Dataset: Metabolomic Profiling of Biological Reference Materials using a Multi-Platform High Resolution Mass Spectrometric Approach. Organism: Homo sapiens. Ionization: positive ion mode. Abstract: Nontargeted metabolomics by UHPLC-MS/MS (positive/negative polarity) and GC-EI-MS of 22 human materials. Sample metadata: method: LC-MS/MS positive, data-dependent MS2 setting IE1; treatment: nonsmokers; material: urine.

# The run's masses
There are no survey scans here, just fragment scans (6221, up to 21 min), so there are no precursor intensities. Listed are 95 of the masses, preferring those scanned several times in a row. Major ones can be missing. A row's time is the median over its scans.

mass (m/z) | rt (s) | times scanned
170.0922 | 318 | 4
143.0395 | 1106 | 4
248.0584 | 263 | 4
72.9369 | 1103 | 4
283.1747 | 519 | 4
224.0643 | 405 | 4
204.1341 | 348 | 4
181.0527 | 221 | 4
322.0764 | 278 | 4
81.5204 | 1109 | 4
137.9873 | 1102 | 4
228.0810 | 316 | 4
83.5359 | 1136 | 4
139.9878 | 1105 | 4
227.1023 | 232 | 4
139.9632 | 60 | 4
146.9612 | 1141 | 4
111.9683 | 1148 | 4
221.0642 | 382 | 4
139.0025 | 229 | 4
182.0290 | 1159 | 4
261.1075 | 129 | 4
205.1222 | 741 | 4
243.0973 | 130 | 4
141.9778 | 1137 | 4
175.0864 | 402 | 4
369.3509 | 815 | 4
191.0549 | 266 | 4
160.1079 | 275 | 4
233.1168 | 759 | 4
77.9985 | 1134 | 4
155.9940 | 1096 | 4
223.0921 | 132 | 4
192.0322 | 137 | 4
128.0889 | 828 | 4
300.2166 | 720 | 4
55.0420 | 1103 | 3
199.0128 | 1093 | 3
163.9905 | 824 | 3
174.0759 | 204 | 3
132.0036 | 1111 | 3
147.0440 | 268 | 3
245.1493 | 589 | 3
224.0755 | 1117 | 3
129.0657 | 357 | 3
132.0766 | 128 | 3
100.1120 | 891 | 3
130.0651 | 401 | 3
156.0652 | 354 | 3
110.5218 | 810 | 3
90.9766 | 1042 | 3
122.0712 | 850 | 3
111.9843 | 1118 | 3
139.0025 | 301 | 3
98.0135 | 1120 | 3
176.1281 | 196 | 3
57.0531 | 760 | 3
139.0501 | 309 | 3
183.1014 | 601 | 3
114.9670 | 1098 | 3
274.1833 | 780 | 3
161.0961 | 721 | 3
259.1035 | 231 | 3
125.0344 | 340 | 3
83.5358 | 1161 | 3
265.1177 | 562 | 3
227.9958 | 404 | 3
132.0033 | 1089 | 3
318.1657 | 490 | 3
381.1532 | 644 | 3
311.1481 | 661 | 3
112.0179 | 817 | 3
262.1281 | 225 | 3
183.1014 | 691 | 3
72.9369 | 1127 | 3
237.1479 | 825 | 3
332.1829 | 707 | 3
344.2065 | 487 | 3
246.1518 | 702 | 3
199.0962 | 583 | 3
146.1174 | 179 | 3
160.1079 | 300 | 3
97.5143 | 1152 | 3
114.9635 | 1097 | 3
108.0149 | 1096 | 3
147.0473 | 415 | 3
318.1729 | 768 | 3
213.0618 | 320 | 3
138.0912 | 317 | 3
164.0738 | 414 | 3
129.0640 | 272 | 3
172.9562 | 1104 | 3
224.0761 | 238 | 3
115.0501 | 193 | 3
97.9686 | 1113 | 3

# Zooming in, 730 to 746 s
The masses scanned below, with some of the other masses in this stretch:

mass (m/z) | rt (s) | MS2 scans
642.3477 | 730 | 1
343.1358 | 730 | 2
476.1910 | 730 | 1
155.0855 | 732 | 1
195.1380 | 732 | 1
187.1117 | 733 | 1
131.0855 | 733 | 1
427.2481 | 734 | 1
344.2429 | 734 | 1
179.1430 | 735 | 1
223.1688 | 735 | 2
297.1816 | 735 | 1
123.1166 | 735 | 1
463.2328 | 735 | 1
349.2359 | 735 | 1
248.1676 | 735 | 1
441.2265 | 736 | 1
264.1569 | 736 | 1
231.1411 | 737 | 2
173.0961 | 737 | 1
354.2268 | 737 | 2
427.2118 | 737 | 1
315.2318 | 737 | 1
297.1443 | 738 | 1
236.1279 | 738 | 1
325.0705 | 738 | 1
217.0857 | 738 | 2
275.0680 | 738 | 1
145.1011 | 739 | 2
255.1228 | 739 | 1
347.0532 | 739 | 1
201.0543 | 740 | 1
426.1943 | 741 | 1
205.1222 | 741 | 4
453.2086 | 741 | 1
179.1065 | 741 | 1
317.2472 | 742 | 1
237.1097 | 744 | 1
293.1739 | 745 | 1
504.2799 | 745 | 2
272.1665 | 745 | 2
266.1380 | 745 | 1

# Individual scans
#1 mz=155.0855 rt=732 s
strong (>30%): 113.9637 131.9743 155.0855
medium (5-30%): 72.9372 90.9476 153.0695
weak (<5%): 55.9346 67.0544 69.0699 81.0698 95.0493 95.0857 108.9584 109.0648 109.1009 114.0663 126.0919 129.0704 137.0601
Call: Formula: undetermined. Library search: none.

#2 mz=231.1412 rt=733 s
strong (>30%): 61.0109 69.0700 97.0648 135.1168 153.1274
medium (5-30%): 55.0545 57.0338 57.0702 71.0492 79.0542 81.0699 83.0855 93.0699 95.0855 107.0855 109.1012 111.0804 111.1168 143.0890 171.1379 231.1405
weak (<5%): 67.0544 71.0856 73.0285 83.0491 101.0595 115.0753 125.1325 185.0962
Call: Composition C12H23O2S+; not identified further. Estimated probability 0.99.
Annotated peaks: 55.0545 C4H7+ (loss of C8H16O2S) | 57.0338 C3H5O+ (loss of C9H18OS) | 57.0702 C4H9+ (loss of C8H14O2S) | 61.0109 C2H5S+ (loss of C10H18O2) | 67.0544 C5H7+ (loss of C7H16O2S) | 69.0700 C5H9+ (loss of C7H14O2S) | 71.0492 C4H7O+ (loss of C8H16OS) | 71.0856 C5H11+ (loss of C7H12O2S) | 73.0285 C3H5O2+ (loss of C9H18S) | 79.0542 C6H7+ | 81.0699 C6H9+ (loss of C6H14O2S) | 83.0491 C5H7O+ (loss of C7H16OS) | 83.0855 C6H11+ (loss of C6H12O2S) | 93.0699 C7H9+ | 95.0855 C7H11+ (loss of C5H12O2S) | 97.0648 C6H9O+ (loss of C6H14OS) | 107.0855 C8H11+ | 109.1012 C8H13+ (loss of C4H10O2S) | 111.0804 C7H11O+ (loss of C5H12OS) | 111.1168 C8H15+ (loss of C4H8O2S) | 115.0753 C6H11O2+ (loss of C6H12S) | 135.1168 C10H15+ | 143.0890 C8H15S+ (loss of C4H8O2) | 153.1274 C10H17O+ (loss of C2H6OS) | 171.1379 C10H19O2+ (loss of C2H4S) | 231.1405 precursor

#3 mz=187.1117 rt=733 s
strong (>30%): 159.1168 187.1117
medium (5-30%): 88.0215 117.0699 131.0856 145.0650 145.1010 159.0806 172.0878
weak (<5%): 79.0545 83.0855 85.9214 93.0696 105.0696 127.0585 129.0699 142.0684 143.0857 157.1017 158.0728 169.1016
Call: Composition C13H15O+; not identified further. Estimated probability 0.99.
Annotated peaks: 83.0855 C6H11+ (loss of C7H4O) | 105.0696 C8H9+ (loss of C5H6O) | 117.0699 C9H9+ (loss of C4H6O) | 129.0699 C10H9+ (loss of C3H6O) | 131.0856 C10H11+ (loss of C3H4O) | 143.0857 C11H11+ (loss of C2H4O) | 145.0650 C10H9O+ (loss of C3H6) | 145.1010 C11H13+ (loss of C2H2O) | 157.1017 C12H13+ (loss of CH2O) | 159.0806 C11H11O+ (loss of C2H4) | 159.1168 C12H15+ (loss of CO) | 169.1016 C13H13+ (loss of H2O) | 172.0878 C12H12O+• | 187.1117 precursor

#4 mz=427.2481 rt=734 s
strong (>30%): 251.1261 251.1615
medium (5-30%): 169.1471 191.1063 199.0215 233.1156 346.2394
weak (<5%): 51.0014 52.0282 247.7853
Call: Formula: undetermined. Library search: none.

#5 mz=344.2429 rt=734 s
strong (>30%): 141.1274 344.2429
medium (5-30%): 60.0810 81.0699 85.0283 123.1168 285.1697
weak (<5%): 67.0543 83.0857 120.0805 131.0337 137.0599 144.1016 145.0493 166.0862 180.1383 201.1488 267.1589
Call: Composition C18H34NO5+; not identified further. Estimated probability 0.99.
Annotated peaks: 60.0810 C3H10N+ | 67.0543 C5H7+ | 81.0699 C6H9+ | 85.0283 C4H5O2+ | 123.1168 C9H15+ | 141.1274 C9H17O+ | 144.1016 C7H14NO2+ | 145.0493 C6H9O4+ (loss of C12H25NO) | 285.1697 C15H25O5+ (loss of C3H9N) | 344.2429 precursor

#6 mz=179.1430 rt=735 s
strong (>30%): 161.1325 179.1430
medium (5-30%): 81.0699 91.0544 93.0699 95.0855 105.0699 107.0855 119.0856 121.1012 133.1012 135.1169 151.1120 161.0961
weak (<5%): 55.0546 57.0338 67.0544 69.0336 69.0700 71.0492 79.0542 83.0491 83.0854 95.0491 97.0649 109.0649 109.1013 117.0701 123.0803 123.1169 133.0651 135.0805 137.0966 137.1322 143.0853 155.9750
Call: Composition C12H19O+; not identified further. Estimated probability 1.00.
Annotated peaks: 55.0546 C4H7+ (loss of C8H12O) | 57.0338 C3H5O+ (loss of C9H14) | 67.0544 C5H7+ (loss of C7H12O) | 69.0700 C5H9+ (loss of C7H10O) | 79.0542 C6H7+ (loss of C6H12O) | 81.0699 C6H9+ (loss of C6H10O) | 83.0491 C5H7O+ (loss of C7H12) | 91.0544 C7H7+ (loss of C5H12O) | 93.0699 C7H9+ (loss of C5H10O) | 95.0855 C7H11+ (loss of C5H8O) | 97.0649 C6H9O+ (loss of C6H10) | 105.0699 C8H9+ (loss of C4H10O) | 107.0855 C8H11+ (loss of C4H8O) | 109.0649 C7H9O+ (loss of C5H10) | 109.1013 C8H13+ (loss of C4H6O) | 117.0701 C9H9+ | 119.0856 C9H11+ (loss of C3H8O) | 121.1012 C9H13+ (loss of C3H6O) | 123.0803 C8H11O+ (loss of C4H8) | 133.1012 C10H13+ (loss of C2H6O) | 135.0805 C9H11O+ (loss of C3H8) | 135.1169 C10H15+ (loss of C2H4O) | 137.0966 C9H13O+ (loss of C3H6) | 137.1322 C10H17+ (loss of C2H2O) | 151.1120 C10H15O+ (loss of C2H4) | 161.1325 C12H17+ (loss of H2O) | 179.1430 precursor

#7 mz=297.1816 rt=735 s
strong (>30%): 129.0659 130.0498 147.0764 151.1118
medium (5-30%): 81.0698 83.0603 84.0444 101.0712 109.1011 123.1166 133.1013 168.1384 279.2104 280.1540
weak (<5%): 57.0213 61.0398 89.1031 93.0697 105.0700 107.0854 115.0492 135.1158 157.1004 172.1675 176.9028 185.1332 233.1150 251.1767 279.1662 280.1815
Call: C15H25N2O4+; most likely C15H24N2O4 as [M+H]+. No structure assigned. Estimated probability 0.71.
Annotated peaks: 81.0698 C6H9+ | 83.0603 C4H7N2+ | 84.0444 C4H6NO+ | 93.0697 C7H9+ | 101.0712 C4H9N2O+ (loss of C11H16O3) | 105.0700 C8H9+ (loss of C7H16N2O4) | 107.0854 C8H11+ (loss of C7H14N2O4) | 109.1011 C8H13+ (loss of C7H12N2O4) | 123.1166 C9H15+ (loss of C6H10N2O4) | 129.0659 C5H9N2O2+ (loss of C10H16O2) | 130.0498 C5H8NO3+ (loss of C10H17NO) | 133.1013 C10H13+ (loss of C5H12N2O4) | 147.0764 C5H11N2O3+ (loss of C10H14O) | 151.1118 C10H15O+ (loss of C5H10N2O3) | 168.1384 C10H18NO+ (loss of C5H7NO3) | 185.1332 C14H17+ | 280.1540 C15H22NO4+ (loss of NH3)

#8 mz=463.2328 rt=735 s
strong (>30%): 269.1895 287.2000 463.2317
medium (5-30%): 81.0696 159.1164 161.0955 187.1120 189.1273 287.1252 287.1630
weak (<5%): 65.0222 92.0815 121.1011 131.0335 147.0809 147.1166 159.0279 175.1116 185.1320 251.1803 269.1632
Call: Composition C25H35O8+; not identified further. Estimated probability 0.99.
Annotated peaks: 81.0696 C6H9+ | 121.1011 C9H13+ | 131.0335 C5H7O4+ | 147.0809 C10H11O+ | 147.1166 C11H15+ | 159.0279 C6H7O5+ | 159.1164 C12H15+ | 161.0955 C11H13O+ | 175.1116 C12H15O+ | 185.1320 C14H17+ | 187.1120 C13H15O+ | 189.1273 C13H17O+ | 251.1803 C19H23+ | 269.1895 C19H25O+ (loss of C6H10O7) | 287.2000 C19H27O2+ (loss of C6H8O6) | 463.2317 precursor
Structure candidates for C25H34O8 [M+H]+, most likely first: 6-dehydrotestosterone 17-glucosiduronic acid, CC12CCC(=O)C=C1C=CC1C2CCC2(C)C(OC3OC(C(=O)O)C(O)C(O)C3O)CCC12: 0.15 | CC12CCC3C(CC=C4C=C(OC5OC(C(=O)O)C(O)C(O)C5O)CCC43C)C1CCC2=O: 0.07 | other: 0.78

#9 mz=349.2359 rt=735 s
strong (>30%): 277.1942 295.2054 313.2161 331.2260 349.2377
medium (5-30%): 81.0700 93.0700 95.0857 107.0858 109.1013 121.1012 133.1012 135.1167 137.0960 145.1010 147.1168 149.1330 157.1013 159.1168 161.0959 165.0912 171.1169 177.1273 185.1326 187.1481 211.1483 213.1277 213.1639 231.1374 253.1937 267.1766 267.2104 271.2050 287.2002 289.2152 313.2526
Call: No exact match. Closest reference: aphidicolin, CC1(CO)C(O)CCC2(C)C1CCC1CC3CC12CCC3(O)CO ([M+H-H2O]+ 321.2424), shifted by +27.9949 (+CO). Ion formula C21H33O4+. The scaffold is a hypothesis.
Annotated peaks: 81.0700 C6H9+ | 93.0700 C7H9+ | 95.0857 C7H11+ | 107.0858 C8H11+ | 109.1013 C8H13+ | 121.1012 C9H13+ | 133.1012 C10H13+ | 135.1167 C10H15+ | 137.0960 C9H13O+ | 145.1010 C11H13+ | 147.1168 C11H15+ | 149.1330 C11H17+ | 157.1013 C12H13+ (loss of C9H20O4) | 159.1168 C12H15+ (loss of C9H18O4) | 161.0959 C11H13O+ (loss of C10H20O3) | 171.1169 C13H15+ (loss of C8H18O4) | 177.1273 C12H17O+ (loss of C9H16O3) | 185.1326 C14H17+ (loss of C7H16O4) | 187.1481 C14H19+ (loss of C7H14O4) | 231.1374 C15H19O2+ (loss of C6H14O2) | 267.2104 C20H27+ | 295.2054 C21H27O+ (loss of 3 H2O) | 313.2161 C21H29O2+ (loss of 2 H2O) | 331.2260 C21H31O3+ (loss of H2O) | 349.2377 precursor

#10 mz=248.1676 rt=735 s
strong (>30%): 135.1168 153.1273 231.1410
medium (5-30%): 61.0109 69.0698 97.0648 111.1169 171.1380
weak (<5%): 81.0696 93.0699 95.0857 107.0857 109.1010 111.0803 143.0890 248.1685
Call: Composition C12H26NO2S+; not identified further. Estimated probability 0.98.
Annotated peaks: 61.0109 C2H5S+ (loss of C10H21NO2) | 69.0698 C5H9+ (loss of C7H17NO2S) | 81.0696 C6H9+ | 95.0857 C7H11+ | 97.0648 C6H9O+ | 107.0857 C8H11+ | 111.1169 C8H15+ (loss of C4H11NO2S) | 135.1168 C10H15+ | 143.0890 C8H15S+ (loss of C4H11NO2) | 153.1273 C10H17O+ | 171.1380 C10H19O2+ (loss of C2H7NS) | 231.1410 C12H23O2S+ (loss of NH3) | 248.1685 precursor

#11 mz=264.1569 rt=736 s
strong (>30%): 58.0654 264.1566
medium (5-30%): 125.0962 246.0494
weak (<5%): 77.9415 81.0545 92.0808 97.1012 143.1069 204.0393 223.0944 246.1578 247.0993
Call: Composition C13H23NNaO3+; not identified further. This ion alone may not settle the call. Estimated probability 0.97.
Annotated peaks: 58.0654 C3H8N+ | 97.1012 C7H13+ (loss of C6H10NNaO3) | 125.0962 C8H13O+ (loss of C5H10NNaO2) | 143.1069 C8H15O2+ (loss of C5H8NNaO) | 264.1566 precursor

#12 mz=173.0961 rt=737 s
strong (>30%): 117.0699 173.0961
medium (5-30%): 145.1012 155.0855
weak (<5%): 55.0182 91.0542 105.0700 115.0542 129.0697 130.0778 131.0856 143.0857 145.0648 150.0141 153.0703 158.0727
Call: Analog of 4-Phenyl-3-buten-2-one (CC(=O)C=Cc1ccccc1); mass difference +26.0157, +C2H2. Likely C12H12O, observed as [M+H]+. Reads as C2H2 more (two carbons and a double bond). The scaffold is a hypothesis.
Annotated peaks: 55.0182 C3H3O+ (loss of C9H10) | 91.0542 C7H7+ (loss of C5H6O) | 105.0700 C8H9+ (loss of C4H4O) | 115.0542 C9H7+ (loss of C3H6O) | 117.0699 C9H9+ (loss of C3H4O) | 129.0697 C10H9+ (loss of C2H4O) | 131.0856 C10H11+ (loss of C2H2O) | 143.0857 C11H11+ (loss of CH2O) | 145.0648 C10H9O+ (loss of C2H4) | 145.1012 C11H13+ (loss of CO) | 155.0855 C12H11+ (loss of H2O) | 173.0961 precursor

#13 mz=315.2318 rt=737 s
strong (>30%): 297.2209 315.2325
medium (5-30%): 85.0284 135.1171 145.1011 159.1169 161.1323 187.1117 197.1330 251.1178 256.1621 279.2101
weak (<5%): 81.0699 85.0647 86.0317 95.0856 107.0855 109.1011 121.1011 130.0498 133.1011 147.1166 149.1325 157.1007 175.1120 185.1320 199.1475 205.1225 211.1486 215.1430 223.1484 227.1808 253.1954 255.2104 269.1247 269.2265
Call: [M+H-H2O]+ of C21H32O3, probably Alfaxalone, CC(=O)C1CCC2C3CCC4CC(O)CCC4(C)C3C(=O)CC12C. Estimated probability 0.78.
Annotated peaks: 81.0699 C6H9+ | 85.0284 C4H5O2+ | 85.0647 C5H9O+ | 95.0856 C7H11+ | 107.0855 C8H11+ | 109.1011 C8H13+ | 121.1011 C9H13+ (loss of C12H18O2) | 133.1011 C10H13+ (loss of C11H18O2) | 135.1171 C10H15+ (loss of C11H16O2) | 145.1011 C11H13+ (loss of C10H18O2) | 147.1166 C11H15+ (loss of C10H16O2) | 149.1325 C11H17+ (loss of C10H14O2) | 157.1007 C12H13+ (loss of C9H18O2) | 159.1169 C12H15+ (loss of C9H16O2) | 161.1323 C12H17+ (loss of C9H14O2) | 175.1120 C12H15O+ (loss of C9H16O) | 185.1320 C14H17+ (loss of C7H14O2) | 187.1117 C13H15O+ (loss of C8H16O) | 197.1330 C15H17+ (loss of C6H14O2) | 199.1475 C15H19+ (loss of C6H12O2) | 205.1225 C13H17O2+ (loss of C8H14) | 211.1486 C16H19+ (loss of C5H12O2) | 215.1430 C15H19O+ (loss of C6H12O) | 253.1954 C19H25+ (loss of C2H6O2) | 255.2104 C19H27+ (loss of C2H4O2) | 269.2265 C20H29+ (loss of CH2O2) | 279.2101 C21H27+ (loss of 2 H2O) | 297.2209 C21H29O+ (loss of H2O) | 315.2325 precursor
Structure candidates for C21H32O3 [M+H-H2O]+, most likely first: Alfaxalone, CC(=O)C1CCC2C3CCC4CC(O)CCC4(C)C3C(=O)CC12C: 0.78 | CC(=O)C1CCC2C3CCC4CC(O)CCC4(C)C3C3OC3C12C: 0.04 | other: 0.18

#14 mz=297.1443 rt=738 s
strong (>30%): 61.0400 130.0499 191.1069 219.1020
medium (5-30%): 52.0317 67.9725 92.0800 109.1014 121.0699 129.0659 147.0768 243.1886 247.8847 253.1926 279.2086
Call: Formula candidates: C14H21N2O5+ 0.81. If right, neutral C14H20N2O5, [M+H]+. Under C14H21N2O5+: assigned ions: 219.1020 C13H15O3+, 191.1069 C12H15O2+, 147.0768 C5H11N2O3+, 130.0499 C5H8NO3+, 129.0659 C5H9N2O2+, 109.1014 C8H13+. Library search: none.

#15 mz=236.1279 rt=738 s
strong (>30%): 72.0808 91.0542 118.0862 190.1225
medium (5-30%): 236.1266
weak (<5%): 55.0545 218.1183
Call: [M+H]+ of C13H17NO3; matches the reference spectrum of C(C)(C)C(NC(=O)Cc1ccccc1)C(=O)O.
Annotated peaks: 55.0545 C4H7+ (loss of C9H11NO3) | 72.0808 C4H10N+ valine immonium | 91.0542 C7H7+ benzyl/tropylium | 118.0862 C5H12NO2+ (loss of C8H6O) | 190.1225 C12H16NO+ (loss of CH2O2) | 218.1183 C13H16NO2+ (loss of H2O) | 236.1266 precursor

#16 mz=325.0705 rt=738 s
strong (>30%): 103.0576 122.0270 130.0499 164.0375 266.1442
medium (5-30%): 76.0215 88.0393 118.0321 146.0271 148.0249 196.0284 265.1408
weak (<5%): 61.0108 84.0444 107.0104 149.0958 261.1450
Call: Tentatively CSCCCCNC(=S)SCC(NC(C)=O)C(=O)O (C11H20N2O3S3, [M+H]+). Estimated probability 0.63.
Annotated peaks: 76.0215 C2H6NS+ | 84.0444 C4H6NO+ | 88.0393 C3H6NO2+ | 103.0576 C5H11S+ | 118.0321 C4H8NOS+ | 122.0270 C3H8NO2S+ | 130.0499 C5H8NO3+ (loss of C6H13NS3) | 146.0271 C5H8NO2S+ (loss of C6H13NOS2) | 148.0249 C5H10NS2+ (loss of C6H11NO3S) | 164.0375 C5H10NO3S+ (loss of C6H11NS2) | 196.0284 C6H14NS3+ (loss of C5H7NO3)
Structure candidates for C11H20N2O3S3 [M+H]+, most likely first: CSCCCCNC(=S)SCC(NC(C)=O)C(=O)O: 0.63 | other: 0.37

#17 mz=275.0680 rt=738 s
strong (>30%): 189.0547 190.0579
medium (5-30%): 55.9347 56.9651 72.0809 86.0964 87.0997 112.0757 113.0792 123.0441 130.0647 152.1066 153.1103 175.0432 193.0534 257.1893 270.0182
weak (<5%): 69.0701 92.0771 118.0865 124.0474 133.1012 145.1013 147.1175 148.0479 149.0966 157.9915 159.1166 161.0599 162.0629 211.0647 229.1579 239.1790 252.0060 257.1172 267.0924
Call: Small ions: 152.1066 C9H14NO+, 130.0647 C9H8N+, 123.0441 C7H7O2+, 112.0757 C6H10NO+, 86.0964 C5H12N+, 72.0809 C4H10N+. Formula: undetermined. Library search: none.

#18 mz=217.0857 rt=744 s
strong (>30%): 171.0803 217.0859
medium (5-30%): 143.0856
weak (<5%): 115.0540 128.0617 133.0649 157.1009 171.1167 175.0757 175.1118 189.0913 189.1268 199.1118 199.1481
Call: Composition C13H13O3+; not identified further. Estimated probability 1.00.
Annotated peaks: 143.0856 C11H11+ (loss of C2H2O3) | 171.0803 C12H11O+ (loss of CH2O2) | 217.0859 precursor

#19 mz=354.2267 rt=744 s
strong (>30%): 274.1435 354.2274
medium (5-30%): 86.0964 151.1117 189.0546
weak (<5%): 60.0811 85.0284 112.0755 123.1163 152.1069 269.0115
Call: Formula candidates: C19H32NO5+ 0.84. Under C19H32NO5+: assigned product ions: 274.1435 C16H20NO3+, 189.0546 C11H9O3+, 151.1117 C10H15O+, 85.0284 C4H5O2+. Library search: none.

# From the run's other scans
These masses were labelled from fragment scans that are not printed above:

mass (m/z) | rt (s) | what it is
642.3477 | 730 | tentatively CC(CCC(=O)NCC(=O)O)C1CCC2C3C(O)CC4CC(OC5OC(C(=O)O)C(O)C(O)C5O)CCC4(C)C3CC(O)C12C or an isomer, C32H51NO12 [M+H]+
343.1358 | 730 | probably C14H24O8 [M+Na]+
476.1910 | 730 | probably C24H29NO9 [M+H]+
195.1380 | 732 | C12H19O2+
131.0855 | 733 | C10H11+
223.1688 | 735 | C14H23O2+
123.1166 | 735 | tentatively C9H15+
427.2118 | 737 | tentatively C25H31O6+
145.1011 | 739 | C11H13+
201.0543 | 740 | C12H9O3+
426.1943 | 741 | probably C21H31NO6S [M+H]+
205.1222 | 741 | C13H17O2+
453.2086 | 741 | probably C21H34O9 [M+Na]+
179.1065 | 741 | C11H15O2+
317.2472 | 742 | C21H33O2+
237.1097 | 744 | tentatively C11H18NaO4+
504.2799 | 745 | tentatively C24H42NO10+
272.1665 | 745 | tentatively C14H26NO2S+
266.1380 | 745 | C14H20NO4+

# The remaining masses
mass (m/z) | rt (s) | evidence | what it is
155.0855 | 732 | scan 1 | unlabelled
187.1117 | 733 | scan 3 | C13H15O+
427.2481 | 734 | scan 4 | unlabelled
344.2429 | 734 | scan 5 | C18H34NO5+
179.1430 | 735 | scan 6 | C12H19O+
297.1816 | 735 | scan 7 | probably C15H24N2O4 [M+H]+
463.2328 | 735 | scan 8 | C25H35O8+
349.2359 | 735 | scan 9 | C21H33O4+
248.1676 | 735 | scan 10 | C12H26NO2S+
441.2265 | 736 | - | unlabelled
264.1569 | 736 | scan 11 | probably C13H23NNaO3+
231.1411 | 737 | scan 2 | C12H23O2S+
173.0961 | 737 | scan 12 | probably C12H12O [M+H]+
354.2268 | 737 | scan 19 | unlabelled
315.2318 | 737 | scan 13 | likely Alfaxalone, C21H32O3 [M+H-H2O]+
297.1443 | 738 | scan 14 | unlabelled
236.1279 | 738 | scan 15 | putatively CC(C)C(NC(=O)Cc1ccccc1)C(=O)O, C13H17NO3 [M+H]+
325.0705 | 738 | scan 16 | tentatively CSCCCCNC(=S)SCC(NC(C)=O)C(=O)O, C11H20N2O3S3 [M+H]+
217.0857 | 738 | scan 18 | C13H13O3+
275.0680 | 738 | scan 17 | unlabelled
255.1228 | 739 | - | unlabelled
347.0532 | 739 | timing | probably [M+Na]+ of the molecule that gives 325.0705 (tentatively CSCCCCNC(=S)SCC(NC(C)=O)C(=O)O)
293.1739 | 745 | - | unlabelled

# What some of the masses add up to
- At 738 s, 2 masses probably come from one molecule, tentatively CSCCCCNC(=S)SCC(NC(C)=O)C(=O)O (C11H20N2O3S3): 325.0705 [M+H]+ and 347.0532 [M+Na]+.